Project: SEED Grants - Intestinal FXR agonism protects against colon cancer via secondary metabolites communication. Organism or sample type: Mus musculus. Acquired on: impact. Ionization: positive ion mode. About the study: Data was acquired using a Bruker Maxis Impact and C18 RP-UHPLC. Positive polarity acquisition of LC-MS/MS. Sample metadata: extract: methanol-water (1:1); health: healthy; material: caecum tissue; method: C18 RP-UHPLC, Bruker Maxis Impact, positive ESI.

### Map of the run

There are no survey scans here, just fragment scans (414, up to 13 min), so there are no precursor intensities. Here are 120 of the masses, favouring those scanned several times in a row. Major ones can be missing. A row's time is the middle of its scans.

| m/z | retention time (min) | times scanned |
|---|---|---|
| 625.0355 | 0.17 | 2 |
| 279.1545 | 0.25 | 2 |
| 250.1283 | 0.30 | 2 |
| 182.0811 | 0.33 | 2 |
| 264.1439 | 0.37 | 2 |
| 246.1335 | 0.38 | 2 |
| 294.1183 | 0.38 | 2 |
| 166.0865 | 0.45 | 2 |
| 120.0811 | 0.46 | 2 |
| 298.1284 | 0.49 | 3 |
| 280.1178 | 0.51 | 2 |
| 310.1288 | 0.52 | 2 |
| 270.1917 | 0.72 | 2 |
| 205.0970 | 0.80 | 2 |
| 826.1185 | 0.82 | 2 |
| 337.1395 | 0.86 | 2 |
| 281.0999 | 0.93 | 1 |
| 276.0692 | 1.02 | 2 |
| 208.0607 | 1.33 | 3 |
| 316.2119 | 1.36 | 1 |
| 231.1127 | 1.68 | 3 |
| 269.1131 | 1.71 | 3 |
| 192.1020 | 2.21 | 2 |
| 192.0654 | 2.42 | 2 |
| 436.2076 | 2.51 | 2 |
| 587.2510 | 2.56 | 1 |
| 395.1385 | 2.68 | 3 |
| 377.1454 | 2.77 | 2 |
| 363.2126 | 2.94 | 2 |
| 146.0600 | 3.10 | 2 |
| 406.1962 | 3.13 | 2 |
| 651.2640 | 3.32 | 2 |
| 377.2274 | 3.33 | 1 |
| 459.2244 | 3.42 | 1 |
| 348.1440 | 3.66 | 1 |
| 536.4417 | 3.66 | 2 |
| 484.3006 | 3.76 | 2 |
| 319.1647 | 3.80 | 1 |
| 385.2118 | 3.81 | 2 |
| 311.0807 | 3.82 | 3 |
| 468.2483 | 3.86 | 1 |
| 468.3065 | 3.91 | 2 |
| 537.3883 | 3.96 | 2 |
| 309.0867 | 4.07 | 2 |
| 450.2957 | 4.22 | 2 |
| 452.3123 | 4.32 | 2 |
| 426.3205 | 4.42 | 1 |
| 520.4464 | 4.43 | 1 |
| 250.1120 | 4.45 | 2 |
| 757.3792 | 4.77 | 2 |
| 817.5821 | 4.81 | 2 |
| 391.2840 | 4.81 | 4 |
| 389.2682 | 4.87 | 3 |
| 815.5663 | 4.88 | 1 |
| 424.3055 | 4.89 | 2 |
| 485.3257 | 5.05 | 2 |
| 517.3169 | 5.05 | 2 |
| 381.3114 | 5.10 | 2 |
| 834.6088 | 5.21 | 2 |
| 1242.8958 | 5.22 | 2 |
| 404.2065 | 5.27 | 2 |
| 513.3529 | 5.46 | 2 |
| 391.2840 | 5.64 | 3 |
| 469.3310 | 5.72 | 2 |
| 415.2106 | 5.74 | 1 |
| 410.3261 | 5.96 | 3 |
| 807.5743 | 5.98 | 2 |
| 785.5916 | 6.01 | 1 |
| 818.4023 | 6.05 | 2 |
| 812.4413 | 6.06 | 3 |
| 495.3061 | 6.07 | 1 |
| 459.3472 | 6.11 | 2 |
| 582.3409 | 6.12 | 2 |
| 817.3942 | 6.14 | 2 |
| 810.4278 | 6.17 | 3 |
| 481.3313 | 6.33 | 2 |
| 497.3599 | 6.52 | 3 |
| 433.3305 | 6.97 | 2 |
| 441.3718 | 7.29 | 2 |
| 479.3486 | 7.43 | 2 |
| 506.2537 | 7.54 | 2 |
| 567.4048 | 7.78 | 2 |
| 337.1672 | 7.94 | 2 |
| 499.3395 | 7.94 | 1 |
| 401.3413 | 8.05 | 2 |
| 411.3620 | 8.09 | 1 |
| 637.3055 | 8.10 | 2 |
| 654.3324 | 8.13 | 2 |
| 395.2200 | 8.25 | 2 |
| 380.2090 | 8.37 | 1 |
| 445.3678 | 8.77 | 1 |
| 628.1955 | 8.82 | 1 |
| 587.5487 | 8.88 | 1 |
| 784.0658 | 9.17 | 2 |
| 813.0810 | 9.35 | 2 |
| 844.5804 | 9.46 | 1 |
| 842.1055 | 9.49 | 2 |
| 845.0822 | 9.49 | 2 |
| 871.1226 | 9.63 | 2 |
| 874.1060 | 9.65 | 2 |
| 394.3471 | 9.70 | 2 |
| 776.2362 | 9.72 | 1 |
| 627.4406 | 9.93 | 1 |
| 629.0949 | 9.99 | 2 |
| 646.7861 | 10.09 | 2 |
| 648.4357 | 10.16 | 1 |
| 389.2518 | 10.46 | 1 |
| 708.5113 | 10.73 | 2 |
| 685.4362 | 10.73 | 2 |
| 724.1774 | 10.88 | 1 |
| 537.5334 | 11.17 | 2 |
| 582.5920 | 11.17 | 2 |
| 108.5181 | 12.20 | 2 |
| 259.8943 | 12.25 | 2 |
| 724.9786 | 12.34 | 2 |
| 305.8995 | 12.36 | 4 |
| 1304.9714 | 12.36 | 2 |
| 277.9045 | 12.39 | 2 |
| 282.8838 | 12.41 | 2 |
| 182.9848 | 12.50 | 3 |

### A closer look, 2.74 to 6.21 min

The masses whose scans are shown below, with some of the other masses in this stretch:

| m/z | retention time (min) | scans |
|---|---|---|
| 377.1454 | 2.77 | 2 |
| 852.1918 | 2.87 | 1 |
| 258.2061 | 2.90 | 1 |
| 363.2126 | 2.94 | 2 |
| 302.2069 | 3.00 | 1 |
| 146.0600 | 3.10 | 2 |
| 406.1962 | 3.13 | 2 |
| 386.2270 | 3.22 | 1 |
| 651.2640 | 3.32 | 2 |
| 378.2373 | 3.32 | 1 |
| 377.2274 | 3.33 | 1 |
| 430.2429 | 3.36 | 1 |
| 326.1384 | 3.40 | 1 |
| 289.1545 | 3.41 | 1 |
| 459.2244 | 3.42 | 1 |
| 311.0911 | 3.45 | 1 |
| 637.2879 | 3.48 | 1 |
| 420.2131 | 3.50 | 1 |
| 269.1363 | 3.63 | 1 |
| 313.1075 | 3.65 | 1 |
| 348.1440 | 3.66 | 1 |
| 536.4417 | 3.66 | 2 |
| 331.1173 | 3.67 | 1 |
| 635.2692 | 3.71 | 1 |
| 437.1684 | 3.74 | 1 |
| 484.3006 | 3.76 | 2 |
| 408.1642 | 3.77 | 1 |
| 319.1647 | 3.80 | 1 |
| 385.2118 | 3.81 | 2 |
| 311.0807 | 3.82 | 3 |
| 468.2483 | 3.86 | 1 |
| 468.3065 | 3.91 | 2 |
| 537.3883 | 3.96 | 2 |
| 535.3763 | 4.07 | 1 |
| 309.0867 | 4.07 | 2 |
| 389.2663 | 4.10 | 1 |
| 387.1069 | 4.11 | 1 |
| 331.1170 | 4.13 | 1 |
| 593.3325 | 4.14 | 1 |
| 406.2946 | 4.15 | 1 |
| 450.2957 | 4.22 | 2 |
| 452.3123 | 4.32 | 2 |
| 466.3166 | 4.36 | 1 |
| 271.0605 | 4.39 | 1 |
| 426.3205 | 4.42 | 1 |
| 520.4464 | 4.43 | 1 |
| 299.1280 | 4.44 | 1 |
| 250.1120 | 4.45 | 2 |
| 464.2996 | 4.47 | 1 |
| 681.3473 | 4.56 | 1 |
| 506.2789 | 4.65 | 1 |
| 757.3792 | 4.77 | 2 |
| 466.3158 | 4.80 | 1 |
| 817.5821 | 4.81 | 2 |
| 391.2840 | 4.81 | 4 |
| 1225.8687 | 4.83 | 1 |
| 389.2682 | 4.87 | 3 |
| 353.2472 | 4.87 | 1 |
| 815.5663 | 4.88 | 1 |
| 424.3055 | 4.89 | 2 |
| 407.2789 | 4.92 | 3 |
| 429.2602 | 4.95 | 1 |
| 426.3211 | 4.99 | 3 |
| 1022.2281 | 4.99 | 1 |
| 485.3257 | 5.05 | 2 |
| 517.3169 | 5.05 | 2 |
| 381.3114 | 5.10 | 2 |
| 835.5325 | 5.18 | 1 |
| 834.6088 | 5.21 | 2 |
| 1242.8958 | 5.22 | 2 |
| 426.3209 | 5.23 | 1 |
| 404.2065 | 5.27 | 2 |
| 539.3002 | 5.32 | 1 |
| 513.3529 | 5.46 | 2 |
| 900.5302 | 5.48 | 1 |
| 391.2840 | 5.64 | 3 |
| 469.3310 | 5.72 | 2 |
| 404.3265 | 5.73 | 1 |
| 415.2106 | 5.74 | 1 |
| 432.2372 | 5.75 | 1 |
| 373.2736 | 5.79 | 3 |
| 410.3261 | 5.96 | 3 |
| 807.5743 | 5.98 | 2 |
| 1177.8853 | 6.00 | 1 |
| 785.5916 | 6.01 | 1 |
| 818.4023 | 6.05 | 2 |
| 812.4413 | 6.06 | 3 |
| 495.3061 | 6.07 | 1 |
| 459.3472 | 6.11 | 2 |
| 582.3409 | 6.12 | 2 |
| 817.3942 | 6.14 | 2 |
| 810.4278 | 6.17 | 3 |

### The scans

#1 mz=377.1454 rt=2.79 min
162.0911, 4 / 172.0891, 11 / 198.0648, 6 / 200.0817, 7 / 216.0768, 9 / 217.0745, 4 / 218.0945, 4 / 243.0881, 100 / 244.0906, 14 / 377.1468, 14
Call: C17H20N4O6, seen as [M+H]+; assigned to Riboflavin, Cc1cc2nc3c(=O)[nH]c(=O)nc-3n(CC(O)C(O)C(O)CO)c2cc1C. Class: Pteridines and derivatives.
Candidates for C17H20N4O6 [M+H]+, with the chance of each: Riboflavin, Cc1cc2nc3c(=O)[nH]c(=O)nc-3n(CC(O)C(O)C(O)CO)c2cc1C (0.91) | none of these (0.09)
Assigned peaks: 162.0911: C10H12NO+ | 172.0891: C12H12O+• | 200.0817: C11H10N3O+ | 216.0768: C11H10N3O2+ | 243.0881: C12H11N4O2+ | 377.1468: C17H21N4O6+ precursor

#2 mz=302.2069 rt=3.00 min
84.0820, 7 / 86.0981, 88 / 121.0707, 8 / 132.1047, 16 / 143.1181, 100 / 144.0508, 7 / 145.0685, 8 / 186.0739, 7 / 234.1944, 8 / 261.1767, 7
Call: Ion formula probably C14H28N3O4+. Much of the strong signal is not assigned to this ion.

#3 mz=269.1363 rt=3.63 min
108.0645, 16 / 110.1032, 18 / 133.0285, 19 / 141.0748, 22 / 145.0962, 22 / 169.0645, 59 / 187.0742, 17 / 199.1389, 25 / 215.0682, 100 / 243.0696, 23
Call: No confident formula. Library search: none.

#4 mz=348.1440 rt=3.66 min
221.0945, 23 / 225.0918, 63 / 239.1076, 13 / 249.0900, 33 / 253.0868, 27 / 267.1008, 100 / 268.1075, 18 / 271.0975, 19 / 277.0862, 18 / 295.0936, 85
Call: C18H22NO6+; most likely C18H18O6 as [M+NH4]+. No structure assigned.
Assigned peaks: 225.0918: C15H13O2+ | 239.1076: C16H15O2+ | 253.0868: C16H13O3+ | 267.1008: C17H15O3+ | 271.0975: C16H15O4+ loss of C2H7NO2 | 277.0862: C18H13O3+

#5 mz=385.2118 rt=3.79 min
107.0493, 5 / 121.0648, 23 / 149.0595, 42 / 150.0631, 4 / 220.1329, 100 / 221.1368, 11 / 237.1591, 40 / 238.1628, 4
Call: Composition C22H29N2O4+; not identified further.
Assigned peaks: 107.0493: C7H7O+ | 121.0648: C8H9O+ | 149.0595: C9H9O2+ | 220.1329: C13H18NO2+ | 237.1591: C13H21N2O2+

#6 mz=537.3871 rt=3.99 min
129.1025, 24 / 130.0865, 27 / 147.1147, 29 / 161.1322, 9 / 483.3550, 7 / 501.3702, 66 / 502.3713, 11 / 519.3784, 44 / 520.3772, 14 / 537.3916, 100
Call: C30H53N2O6+; most likely C30H52N2O6 as [M+H]+. No structure assigned. Class: Steroids and steroid derivatives.
Assigned peaks: 129.1025: C6H13N2O+ | 130.0865: C6H12NO2+ | 161.1322: C12H17+ | 483.3550: C27H49NO6+• | 501.3702: C30H49N2O4+ loss of 2 H2O | 519.3784: C30H51N2O5+ loss of H2O | 537.3916: C30H53N2O6+ precursor

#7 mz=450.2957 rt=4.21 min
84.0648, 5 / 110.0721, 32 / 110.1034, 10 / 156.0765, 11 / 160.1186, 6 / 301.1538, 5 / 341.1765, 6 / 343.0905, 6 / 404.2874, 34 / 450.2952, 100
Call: Ion formula probably C24H40N3O5+.

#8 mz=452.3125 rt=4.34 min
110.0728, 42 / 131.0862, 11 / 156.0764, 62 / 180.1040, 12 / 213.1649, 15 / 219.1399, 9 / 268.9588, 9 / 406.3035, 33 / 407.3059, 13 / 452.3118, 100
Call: Composition C24H42N3O5+; not identified further. A better scan would help confirm this.

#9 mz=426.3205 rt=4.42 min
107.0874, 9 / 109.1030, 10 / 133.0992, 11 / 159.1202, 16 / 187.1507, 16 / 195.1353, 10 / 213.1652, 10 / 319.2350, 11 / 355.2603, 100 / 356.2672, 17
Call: Ion formula probably C24H44NO5+.

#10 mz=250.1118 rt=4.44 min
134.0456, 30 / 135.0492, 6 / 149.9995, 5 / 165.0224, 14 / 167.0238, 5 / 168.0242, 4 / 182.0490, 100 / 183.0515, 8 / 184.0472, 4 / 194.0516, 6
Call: C11H16N5S+; most likely C11H15N5S as [M+H]+. No structure assigned. Class: Imidazopyrimidines.
Candidates for C11H15N5S [M+H]+, with the chance of each: N-(3-methylbut-2-enyl)-2-methylsulfanyl-7H-purin-6-amine, CSc1nc(NCC=C(C)C)c2[nH]cnc2n1 (0.34) | none of these (0.66)
Assigned peaks: 134.0456: C5H4N5+ | 165.0224: C6H5N4S+ loss of C5H11N | 182.0490: C6H8N5S+ loss of C5H8

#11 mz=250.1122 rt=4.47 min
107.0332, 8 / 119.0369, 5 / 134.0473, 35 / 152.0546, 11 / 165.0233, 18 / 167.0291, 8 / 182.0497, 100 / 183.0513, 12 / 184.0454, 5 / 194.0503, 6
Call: Ion formula probably C11H16N5S+. A better scan would help confirm this.
Candidates for C11H15N5S [M+H]+, with the chance of each: N-(3-methylbut-2-enyl)-2-methylsulfanyl-7H-purin-6-amine, CSc1nc(NCC=C(C)C)c2[nH]cnc2n1 (0.26) | none of these (0.74)
Assigned peaks: 165.0233: C6H5N4S+ loss of C5H11N | 182.0497: C6H8N5S+ loss of C5H8 | 194.0503: C7H8N5S+ loss of C4H8

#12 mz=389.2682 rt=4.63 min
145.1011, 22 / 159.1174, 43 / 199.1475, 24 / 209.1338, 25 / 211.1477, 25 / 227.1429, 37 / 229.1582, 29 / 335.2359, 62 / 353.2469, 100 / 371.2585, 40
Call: C24H37O4+; most likely C24H40O6 as [M+H-2H2O]+. No structure assigned. Class: Steroids and steroid derivatives.
Candidates, with the chance of each: 3beta,7alpha,12alpha-Trihydroxychol-5-en-24-oic Acid, CC(CCC(=O)O)C1CCC2C3C(O)C=C4CC(O)CCC4(C)C3CC(O)C12C as [M+H-H2O]+ (0.11) | CC(CCC(=O)O)C1CCC2C3C(O)C(O)C4CC(O)CCC4(C)C3CC(O)C12C as [M+H-2H2O]+ (0.05) | CC(CCC(=O)O)C1CCC2C3C(=O)C(O)C4CC(O)CCC4(C)C3CCC12C as [M+H-H2O]+ (0.04) | none of these (0.80)
Assigned peaks: 145.1011: C11H13+ | 159.1174: C12H15+ | 199.1475: C15H19+ | 211.1477: C16H19+ | 227.1429: C16H19O+ | 229.1582: C16H21O+ | 353.2469: C24H33O2+ loss of 2 H2O | 371.2585: C24H35O3+ loss of H2O

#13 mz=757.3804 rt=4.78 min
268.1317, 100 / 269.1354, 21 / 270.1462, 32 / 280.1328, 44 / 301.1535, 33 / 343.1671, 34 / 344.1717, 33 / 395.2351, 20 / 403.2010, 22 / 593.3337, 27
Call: No confident formula. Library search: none.

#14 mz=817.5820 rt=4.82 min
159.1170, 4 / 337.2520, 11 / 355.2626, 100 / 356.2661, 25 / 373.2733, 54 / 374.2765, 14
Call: Composition C48H81O10+; not identified further. Class: Steroids and steroid derivatives.
Assigned peaks: 159.1170: C12H15+ | 337.2520: C24H33O+ | 355.2626: C24H35O2+ | 373.2733: C24H37O3+

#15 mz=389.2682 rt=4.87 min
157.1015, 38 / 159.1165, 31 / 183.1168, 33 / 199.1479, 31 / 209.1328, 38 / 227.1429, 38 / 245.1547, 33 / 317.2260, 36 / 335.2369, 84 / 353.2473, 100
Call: Composition C24H37O4+; not identified further. Class: Steroids and steroid derivatives.
Assigned peaks: 157.1015: C12H13+ | 159.1165: C12H15+ | 183.1168: C14H15+ | 199.1479: C15H19+ | 209.1328: C16H17+ | 227.1429: C16H19O+ | 245.1547: C16H21O2+ | 317.2260: C24H29+ | 335.2369: C24H31O+ loss of 3 H2O | 353.2473: C24H33O2+ loss of 2 H2O

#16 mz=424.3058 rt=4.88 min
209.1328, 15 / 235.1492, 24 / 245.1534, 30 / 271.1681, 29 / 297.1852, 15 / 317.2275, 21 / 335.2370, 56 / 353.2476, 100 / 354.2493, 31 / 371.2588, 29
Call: Tentatively 7-Ketodeoxycholic acid, CC(CCC(=O)O)C1CCC2C3C(=O)CC4CC(O)CCC4(C)C3CC(O)C12C (C24H38O5, [M+NH4]+). Class: Steroids and steroid derivatives.
Candidates for C24H38O5 [M+NH4]+, with the chance of each: 7-Ketodeoxycholic acid, CC(CCC(=O)O)C1CCC2C3C(=O)CC4CC(O)CCC4(C)C3CC(O)C12C (0.65) | none of these (0.35)
Assigned peaks: 209.1328: C16H17+ | 335.2370: C24H31O+ | 353.2476: C24H33O2+ | 371.2588: C24H35O3+ loss of 2 H2O + NH3

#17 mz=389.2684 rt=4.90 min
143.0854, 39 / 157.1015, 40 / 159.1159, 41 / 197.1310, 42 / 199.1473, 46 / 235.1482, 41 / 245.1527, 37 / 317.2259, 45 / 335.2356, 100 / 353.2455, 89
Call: Elutes with scan 16, and together they fit one molecule, C24H38O5, as [M+NH4]+ there and [M+H-H2O]+ here. That would make the ion C24H37O4+.

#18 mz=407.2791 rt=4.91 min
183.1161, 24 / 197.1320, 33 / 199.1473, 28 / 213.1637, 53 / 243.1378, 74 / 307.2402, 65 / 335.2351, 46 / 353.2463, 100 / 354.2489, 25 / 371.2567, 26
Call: Comes out with scan 16, and the two masses fit one molecule, C24H38O5, as [M+NH4]+ there and [M+H]+ here. Going by this scan only: [M+H]+ of C24H38O5, probably 3-alpha-7-beta-12-keto, CC(CCC(=O)O)C1CCC2C3C(O)CC4CC(O)CCC4(C)C3CC(=O)C12C.

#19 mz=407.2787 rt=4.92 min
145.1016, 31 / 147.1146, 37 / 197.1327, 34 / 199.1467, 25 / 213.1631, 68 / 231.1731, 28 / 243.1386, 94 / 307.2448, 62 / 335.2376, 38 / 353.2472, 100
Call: Comes out with scan 16, and the two masses fit one molecule, C24H38O5, as [M+NH4]+ there and [M+H]+ here. So this ion is probably C24H39O5+.

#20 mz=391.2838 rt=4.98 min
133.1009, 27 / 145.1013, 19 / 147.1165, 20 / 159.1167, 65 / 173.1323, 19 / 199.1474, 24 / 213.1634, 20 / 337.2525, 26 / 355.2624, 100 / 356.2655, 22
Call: Composition C24H39O4+; not identified further. Class: Steroids and steroid derivatives.
Assigned peaks: 133.1009: C10H13+ | 145.1013: C11H13+ | 147.1165: C11H15+ | 159.1167: C12H15+ | 173.1323: C13H17+ | 199.1474: C15H19+ | 213.1634: C16H21+ | 337.2525: C24H33O+ loss of 3 H2O | 355.2624: C24H35O2+ loss of 2 H2O

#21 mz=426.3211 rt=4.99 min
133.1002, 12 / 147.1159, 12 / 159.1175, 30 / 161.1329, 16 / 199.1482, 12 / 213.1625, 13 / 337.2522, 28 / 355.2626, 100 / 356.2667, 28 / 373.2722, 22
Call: [M+NH4]+ of C24H40O5, probably Muricholic acid, CC(CCC(=O)O)C1CCC2C3C(O)C(O)C4CC(O)CCC4(C)C3CCC12C. Class: Steroids and steroid derivatives.
Candidates for C24H40O5 [M+NH4]+, with the chance of each: Muricholic acid, CC(CCC(=O)O)C1CCC2C3C(O)C(O)C4CC(O)CCC4(C)C3CCC12C (0.71) | CC(CCC(=O)O)C1CCC2C3C(O)CC4CC(O)CCC4(C)C3C(O)CC12C (0.05) | none of these (0.24)
Assigned peaks: 147.1159: C11H15+ | 159.1175: C12H15+ | 161.1329: C12H17+ | 199.1482: C15H19+ | 337.2522: C24H33O+ | 355.2626: C24H35O2+

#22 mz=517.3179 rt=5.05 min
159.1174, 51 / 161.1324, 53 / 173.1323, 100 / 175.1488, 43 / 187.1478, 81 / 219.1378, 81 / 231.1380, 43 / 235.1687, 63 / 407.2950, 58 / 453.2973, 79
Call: Fragments with one fitting formula: 173.1323 C13H17+, 161.1324 C12H17+. No confident formula. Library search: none.

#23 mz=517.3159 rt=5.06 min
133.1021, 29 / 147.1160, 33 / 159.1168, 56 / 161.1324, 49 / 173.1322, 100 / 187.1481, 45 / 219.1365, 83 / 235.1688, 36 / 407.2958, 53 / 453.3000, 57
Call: C30H45O7+; most likely C30H44O7 as [M+H]+. No structure assigned.
Assigned peaks: 133.1021: C10H13+ | 147.1160: C11H15+ | 159.1168: C12H15+ | 161.1324: C12H17+ | 173.1322: C13H17+ | 187.1481: C14H19+ | 235.1688: C15H23O2+ | 407.2958: C28H39O2+ | 453.3000: C29H41O4+ loss of CH2O2 + H2O

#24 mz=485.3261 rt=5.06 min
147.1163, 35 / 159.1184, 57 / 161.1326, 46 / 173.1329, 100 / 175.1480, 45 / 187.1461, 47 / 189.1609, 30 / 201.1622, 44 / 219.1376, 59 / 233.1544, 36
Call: C30H45O5+; most likely C30H44O5 as [M+H]+. No structure assigned.
Assigned peaks: 147.1163: C11H15+ | 161.1326: C12H17+ | 173.1329: C13H17+ | 175.1480: C13H19+ | 219.1376: C14H19O2+ | 233.1544: C15H21O2+

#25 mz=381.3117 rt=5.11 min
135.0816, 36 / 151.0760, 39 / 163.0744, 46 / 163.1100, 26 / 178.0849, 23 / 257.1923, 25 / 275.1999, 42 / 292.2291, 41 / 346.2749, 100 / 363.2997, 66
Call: Composition C22H41N2O3+; not identified further. A better scan would help confirm this.

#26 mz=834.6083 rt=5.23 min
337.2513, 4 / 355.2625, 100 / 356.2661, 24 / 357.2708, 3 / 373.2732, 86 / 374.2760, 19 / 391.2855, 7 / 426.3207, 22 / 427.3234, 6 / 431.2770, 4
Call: Composition C48H84NO10+; not identified further. Class: Steroids and steroid derivatives.
Assigned peaks: 355.2625: C24H35O2+ | 373.2732: C24H37O3+ | 391.2855: C24H39O4+ | 426.3207: C24H44NO5+

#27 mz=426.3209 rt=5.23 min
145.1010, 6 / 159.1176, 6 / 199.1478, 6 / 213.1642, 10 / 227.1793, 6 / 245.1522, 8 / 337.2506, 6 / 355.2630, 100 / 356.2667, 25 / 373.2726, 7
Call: [M+NH4]+ of C24H40O5: cholic acid, CC(CCC(=O)O)C1CCC2C3C(O)CC4CC(O)CCC4(C)C3CC(O)C12C, or an isomer much like it. Class: Steroids and steroid derivatives.
Candidates for C24H40O5 [M+NH4]+, with the chance of each: cholic acid, CC(CCC(=O)O)C1CCC2C3C(O)CC4CC(O)CCC4(C)C3CC(O)C12C (0.45) | Muricholic acid, CC(CCC(=O)O)C1CCC2C3C(O)C(O)C4CC(O)CCC4(C)C3CCC12C (0.10) | CC(CCC(=O)O)C1C(O)CC2C3C(O)CC4CCCCC4(C)C3CC(O)C21C (0.07) | CC(CCC(=O)O)C1CC(O)C2C3CCC4CC(O)CCC4(C)C3C(O)CC12C (0.05) | 1,3,12-Trihydroxycholan-24-oic acid, CC(CCC(=O)O)C1CCC2C3CCC4CC(O)CC(O)C4(C)C3CC(O)C12C (0.04) | none of these (0.29)
Assigned peaks: 145.1010: C11H13+ | 159.1176: C12H15+ | 199.1478: C15H19+ | 213.1642: C16H21+ | 227.1793: C17H23+ | 355.2630: C24H35O2+

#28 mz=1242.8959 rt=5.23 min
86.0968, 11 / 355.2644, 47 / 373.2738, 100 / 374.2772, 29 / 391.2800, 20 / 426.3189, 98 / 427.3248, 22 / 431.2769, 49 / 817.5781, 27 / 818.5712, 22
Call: Fragments with one fitting formula: 86.0968 C5H12N+. No confident formula. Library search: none.

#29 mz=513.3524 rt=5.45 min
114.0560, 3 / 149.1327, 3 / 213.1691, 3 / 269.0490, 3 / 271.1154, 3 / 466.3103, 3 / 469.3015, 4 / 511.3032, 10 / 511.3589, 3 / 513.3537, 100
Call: Fragments with one fitting formula: 149.1327 C11H17+. No confident formula. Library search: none.

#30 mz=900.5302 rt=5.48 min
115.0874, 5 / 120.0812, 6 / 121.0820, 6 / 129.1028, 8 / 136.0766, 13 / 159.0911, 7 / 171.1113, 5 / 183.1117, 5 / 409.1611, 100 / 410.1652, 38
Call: Fragments with one fitting formula: 129.1028 C6H13N2O+, 120.0812 C8H10N+. No confident formula. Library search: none.

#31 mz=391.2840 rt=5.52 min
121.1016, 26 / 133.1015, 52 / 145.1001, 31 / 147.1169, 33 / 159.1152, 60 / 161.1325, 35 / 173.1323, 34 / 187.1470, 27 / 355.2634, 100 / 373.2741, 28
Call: C24H39O4+; most likely C24H38O4 as [M+H]+. No structure assigned.

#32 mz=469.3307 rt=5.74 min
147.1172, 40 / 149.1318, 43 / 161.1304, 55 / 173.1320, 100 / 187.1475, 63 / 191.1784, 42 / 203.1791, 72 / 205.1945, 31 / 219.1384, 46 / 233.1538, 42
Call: Composition C30H45O4+; not identified further. Class: Prenol lipids.
Assigned peaks: 147.1172: C11H15+ | 149.1318: C11H17+ | 173.1320: C13H17+ | 187.1475: C14H19+ | 203.1791: C15H23+ | 205.1945: C15H25+ | 219.1384: C14H19O2+ | 233.1538: C15H21O2+

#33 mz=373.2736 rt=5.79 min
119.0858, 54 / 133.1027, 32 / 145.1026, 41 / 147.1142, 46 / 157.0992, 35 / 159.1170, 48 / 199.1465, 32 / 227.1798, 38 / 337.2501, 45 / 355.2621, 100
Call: Composition C24H37O3+; not identified further.

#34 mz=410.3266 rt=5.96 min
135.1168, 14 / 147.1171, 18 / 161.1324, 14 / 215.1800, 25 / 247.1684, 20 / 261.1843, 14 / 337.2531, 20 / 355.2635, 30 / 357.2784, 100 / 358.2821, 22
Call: [M+NH4]+ of C24H40O4; probably ChenoDeoxyCholic acid, CC(CCC(=O)O)C1CCC2C3C(O)CC4CC(O)CCC4(C)C3CCC12C or a near isomer. Class: Steroids and steroid derivatives.
Assigned peaks: 135.1168: C10H15+ | 147.1171: C11H15+ | 161.1324: C12H17+ | 215.1800: C16H23+ | 357.2784: C24H37O2+ loss of 2 H2O + NH3

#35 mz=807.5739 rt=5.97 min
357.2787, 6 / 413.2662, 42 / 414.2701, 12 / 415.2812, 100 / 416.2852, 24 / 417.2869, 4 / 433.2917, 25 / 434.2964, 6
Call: Comes out with scan 34, and together they fit one molecule, C24H40O4, as [M+NH4]+ there and [2M+Na]+ here. That would make the ion C48H80NaO8+.
Assigned peaks: 357.2787: C24H37O2+ | 413.2662: C24H38NaO4+ | 415.2812: C24H40NaO4+ | 433.2917: C24H42NaO5+

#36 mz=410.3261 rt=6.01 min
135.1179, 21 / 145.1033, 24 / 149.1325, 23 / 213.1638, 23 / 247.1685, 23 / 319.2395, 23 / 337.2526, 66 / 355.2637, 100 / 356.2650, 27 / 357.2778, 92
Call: Composition C24H44NO4+; not identified further. Much of the strong signal is not assigned to this ion.

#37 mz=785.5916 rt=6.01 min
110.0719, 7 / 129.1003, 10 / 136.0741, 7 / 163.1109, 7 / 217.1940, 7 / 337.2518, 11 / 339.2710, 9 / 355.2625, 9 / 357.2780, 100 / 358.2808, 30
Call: Appears at about the same time as scan 34, and together they fit one molecule, C24H40O4, as [M+NH4]+ there and [2M+H]+ here. That would make the ion C48H81O8+.
Assigned peaks: 163.1109: C11H15O+ | 337.2518: C24H33O+ | 355.2625: C24H35O2+ | 357.2780: C24H37O2+

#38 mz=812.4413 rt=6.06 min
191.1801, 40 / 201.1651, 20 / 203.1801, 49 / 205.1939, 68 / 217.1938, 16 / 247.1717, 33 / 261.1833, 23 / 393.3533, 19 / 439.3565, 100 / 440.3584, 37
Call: Ion formula probably C41H66NO15+. A better scan would help confirm this.

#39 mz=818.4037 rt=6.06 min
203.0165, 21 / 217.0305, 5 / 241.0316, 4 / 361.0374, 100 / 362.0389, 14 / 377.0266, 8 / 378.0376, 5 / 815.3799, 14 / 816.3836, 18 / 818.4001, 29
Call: Ion formula probably C41H62NaO15+. What was isolated is the M+1 isotope of that ion.

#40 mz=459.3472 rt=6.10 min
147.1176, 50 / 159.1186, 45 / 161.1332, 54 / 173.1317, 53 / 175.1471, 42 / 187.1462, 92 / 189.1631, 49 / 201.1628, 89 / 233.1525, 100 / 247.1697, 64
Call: Composition C29H47O4+; not identified further. A better scan would help confirm this.

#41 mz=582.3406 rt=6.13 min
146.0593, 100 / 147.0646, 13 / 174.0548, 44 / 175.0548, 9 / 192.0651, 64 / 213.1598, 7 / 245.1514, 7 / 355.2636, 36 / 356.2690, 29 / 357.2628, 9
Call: C34H48NO7+; most likely C34H47NO7 as [M+H]+. No structure assigned. Class: Steroids and steroid derivatives. A better scan would help confirm this.
Candidates for C34H47NO7 [M+H]+, with the chance of each: CC(CCC(=O)O)C1CCC2C3C(O)CC4CC(OC(=O)CC5C(=O)Nc6ccccc65)CCC4(C)C3CC(O)C12C (in silico) (0.13) | none of these (0.87)
Assigned peaks: 146.0593: C9H8NO+ | 174.0548: C10H8NO2+ | 192.0651: C10H10NO3+ | 355.2636: C24H35O2+ | 357.2628: C20H37O5+

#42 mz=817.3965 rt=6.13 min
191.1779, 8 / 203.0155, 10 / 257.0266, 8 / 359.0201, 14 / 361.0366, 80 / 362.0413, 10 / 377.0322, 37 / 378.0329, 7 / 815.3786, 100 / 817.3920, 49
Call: Composition C41H62NaO15+; not identified further.

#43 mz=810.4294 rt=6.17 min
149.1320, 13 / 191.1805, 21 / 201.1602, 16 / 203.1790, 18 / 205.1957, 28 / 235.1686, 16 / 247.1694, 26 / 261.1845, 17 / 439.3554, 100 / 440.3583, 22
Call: Ion formula probably C41H64NO15+.

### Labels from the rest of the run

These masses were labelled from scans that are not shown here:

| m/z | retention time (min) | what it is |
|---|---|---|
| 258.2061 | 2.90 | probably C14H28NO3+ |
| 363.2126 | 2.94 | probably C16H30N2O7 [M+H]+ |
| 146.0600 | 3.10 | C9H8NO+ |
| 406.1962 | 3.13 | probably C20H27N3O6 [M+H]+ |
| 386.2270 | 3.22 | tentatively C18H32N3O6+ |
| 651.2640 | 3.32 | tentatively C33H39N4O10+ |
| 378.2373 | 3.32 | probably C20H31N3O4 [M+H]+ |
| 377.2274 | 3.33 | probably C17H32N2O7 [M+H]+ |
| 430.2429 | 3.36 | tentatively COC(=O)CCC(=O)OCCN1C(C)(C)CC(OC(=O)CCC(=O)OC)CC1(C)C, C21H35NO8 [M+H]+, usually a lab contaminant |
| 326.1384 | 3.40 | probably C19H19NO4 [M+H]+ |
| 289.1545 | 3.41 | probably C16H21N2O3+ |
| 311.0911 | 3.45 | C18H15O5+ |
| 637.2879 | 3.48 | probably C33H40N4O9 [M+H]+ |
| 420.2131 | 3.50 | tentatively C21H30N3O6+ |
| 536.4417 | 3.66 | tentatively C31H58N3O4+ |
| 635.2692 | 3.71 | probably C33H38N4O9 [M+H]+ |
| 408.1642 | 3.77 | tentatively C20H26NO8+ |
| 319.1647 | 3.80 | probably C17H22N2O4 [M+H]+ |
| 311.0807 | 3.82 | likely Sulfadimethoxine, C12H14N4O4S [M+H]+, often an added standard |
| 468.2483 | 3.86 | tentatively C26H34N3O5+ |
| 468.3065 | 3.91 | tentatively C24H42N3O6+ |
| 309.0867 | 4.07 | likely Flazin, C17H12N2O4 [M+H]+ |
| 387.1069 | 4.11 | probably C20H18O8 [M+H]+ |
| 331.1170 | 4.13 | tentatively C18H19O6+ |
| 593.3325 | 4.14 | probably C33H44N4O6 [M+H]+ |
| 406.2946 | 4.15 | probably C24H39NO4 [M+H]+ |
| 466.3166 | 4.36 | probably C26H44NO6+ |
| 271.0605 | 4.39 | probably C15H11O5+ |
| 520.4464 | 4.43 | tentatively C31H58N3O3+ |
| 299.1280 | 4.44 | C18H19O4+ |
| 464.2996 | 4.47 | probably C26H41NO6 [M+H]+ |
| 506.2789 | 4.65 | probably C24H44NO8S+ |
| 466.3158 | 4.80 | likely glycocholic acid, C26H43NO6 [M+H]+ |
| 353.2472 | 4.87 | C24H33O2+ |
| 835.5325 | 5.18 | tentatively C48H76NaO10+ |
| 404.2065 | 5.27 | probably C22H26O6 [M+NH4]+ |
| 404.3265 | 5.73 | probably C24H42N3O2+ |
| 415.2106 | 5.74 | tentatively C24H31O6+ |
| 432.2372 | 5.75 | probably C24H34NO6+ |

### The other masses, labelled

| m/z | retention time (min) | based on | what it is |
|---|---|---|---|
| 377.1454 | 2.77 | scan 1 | Riboflavin, C17H20N4O6 [M+H]+ |
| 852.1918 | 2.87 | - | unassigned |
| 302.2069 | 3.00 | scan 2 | tentatively C14H28N3O4+ (the spectrum may be mixed) |
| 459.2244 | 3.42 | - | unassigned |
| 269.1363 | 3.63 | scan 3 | unassigned |
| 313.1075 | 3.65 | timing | probably [M+H-H2O]+ of the molecule that gives 348.1440 (C18H18O6) |
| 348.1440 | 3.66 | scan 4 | probably C18H18O6 [M+NH4]+ |
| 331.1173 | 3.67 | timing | probably [M+H]+ of the molecule that gives 348.1440 (C18H18O6) |
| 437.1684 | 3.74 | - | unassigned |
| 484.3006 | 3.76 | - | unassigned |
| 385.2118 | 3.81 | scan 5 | C22H29N2O4+ |
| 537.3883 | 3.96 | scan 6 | probably C30H52N2O6 [M+H]+ |
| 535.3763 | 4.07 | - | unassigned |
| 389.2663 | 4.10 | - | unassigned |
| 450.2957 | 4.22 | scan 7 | tentatively C24H40N3O5+ |
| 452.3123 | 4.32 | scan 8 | probably C24H42N3O5+ |
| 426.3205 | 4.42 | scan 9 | tentatively C24H44NO5+ |
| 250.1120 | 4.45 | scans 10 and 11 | probably C11H15N5S [M+H]+ |
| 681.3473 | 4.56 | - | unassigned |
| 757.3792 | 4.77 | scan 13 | unassigned |
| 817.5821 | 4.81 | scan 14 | C48H81O10+ |
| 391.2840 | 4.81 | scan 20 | C24H39O4+ |
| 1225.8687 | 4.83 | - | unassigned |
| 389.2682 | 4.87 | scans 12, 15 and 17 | probably C24H40O6 [M+H-2H2O]+ |
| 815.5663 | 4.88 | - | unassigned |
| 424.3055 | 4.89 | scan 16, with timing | tentatively 7-Ketodeoxycholic acid, C24H38O5 [M+NH4]+, though it may just be [M+NH4]+ of the molecule that gives 407.2789 (likely 3-alpha-7-beta-12-keto) |
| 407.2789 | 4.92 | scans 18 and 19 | likely 3-alpha-7-beta-12-keto, C24H38O5 [M+H]+ |
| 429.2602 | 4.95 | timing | probably [M+Na]+ of the molecule that gives 407.2789 (likely 3-alpha-7-beta-12-keto) |
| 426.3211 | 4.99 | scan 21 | likely Muricholic acid, C24H40O5 [M+NH4]+ |
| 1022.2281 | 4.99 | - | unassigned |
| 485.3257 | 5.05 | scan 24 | probably C30H44O5 [M+H]+ |
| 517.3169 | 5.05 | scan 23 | probably C30H44O7 [M+H]+ |
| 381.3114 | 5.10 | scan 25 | probably C22H41N2O3+ |
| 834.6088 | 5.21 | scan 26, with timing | probably [2M+NH4]+ of the molecule that gives 426.3209 (cholic acid or an isomer) |
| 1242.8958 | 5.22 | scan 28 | unassigned |
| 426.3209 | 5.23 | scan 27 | cholic acid or an isomer, C24H40O5 [M+NH4]+ |
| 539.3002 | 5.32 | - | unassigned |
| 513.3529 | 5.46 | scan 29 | unassigned |
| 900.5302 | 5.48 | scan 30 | unassigned |
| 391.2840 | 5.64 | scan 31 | probably C24H38O4 [M+H]+ |
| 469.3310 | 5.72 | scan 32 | C30H45O4+ |
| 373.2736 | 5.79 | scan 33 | probably C24H37O3+ |
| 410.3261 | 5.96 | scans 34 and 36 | likely ChenoDeoxyCholic acid or an isomer, C24H40O4 [M+NH4]+ |
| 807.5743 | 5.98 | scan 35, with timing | probably [2M+Na]+ of the molecule that gives 410.3261 (likely ChenoDeoxyCholic acid or an isomer) |
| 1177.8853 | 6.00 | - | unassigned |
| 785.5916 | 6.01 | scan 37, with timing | probably [2M+H]+ of the molecule that gives 410.3261 (likely ChenoDeoxyCholic acid or an isomer) |
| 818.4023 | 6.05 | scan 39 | perhaps an isotope peak of C41H62NaO15+ |
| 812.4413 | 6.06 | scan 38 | tentatively C41H66NO15+ |
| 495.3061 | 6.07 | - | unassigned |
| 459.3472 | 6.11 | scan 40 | probably C29H47O4+ |
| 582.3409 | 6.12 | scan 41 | probably C34H47NO7 [M+H]+ |
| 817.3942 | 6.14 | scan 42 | probably C41H62NaO15+ |
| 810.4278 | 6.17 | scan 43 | tentatively C41H64NO15+ |

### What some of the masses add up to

- At 3.66 min, 3 masses probably come from one molecule, C18H18O6: 348.1440 [M+NH4]+, 331.1173 [M+H]+ and 313.1075 [M+H-H2O]+.
- At 4.92 min, 2 masses probably come from one molecule, likely 3-alpha-7-beta-12-keto (C24H38O5): 407.2789 [M+H]+ and 429.2602 [M+Na]+.
- At 5.23 min, 2 masses probably come from one molecule, cholic acid or an isomer (C24H40O5): 426.3209 [M+NH4]+ and 834.6088 [2M+NH4]+.
- At 5.96 min, 3 masses probably come from one molecule, likely ChenoDeoxyCholic acid or an isomer (C24H40O4): 410.3261 [M+NH4]+, 785.5916 [2M+H]+ and 807.5743 [2M+Na]+.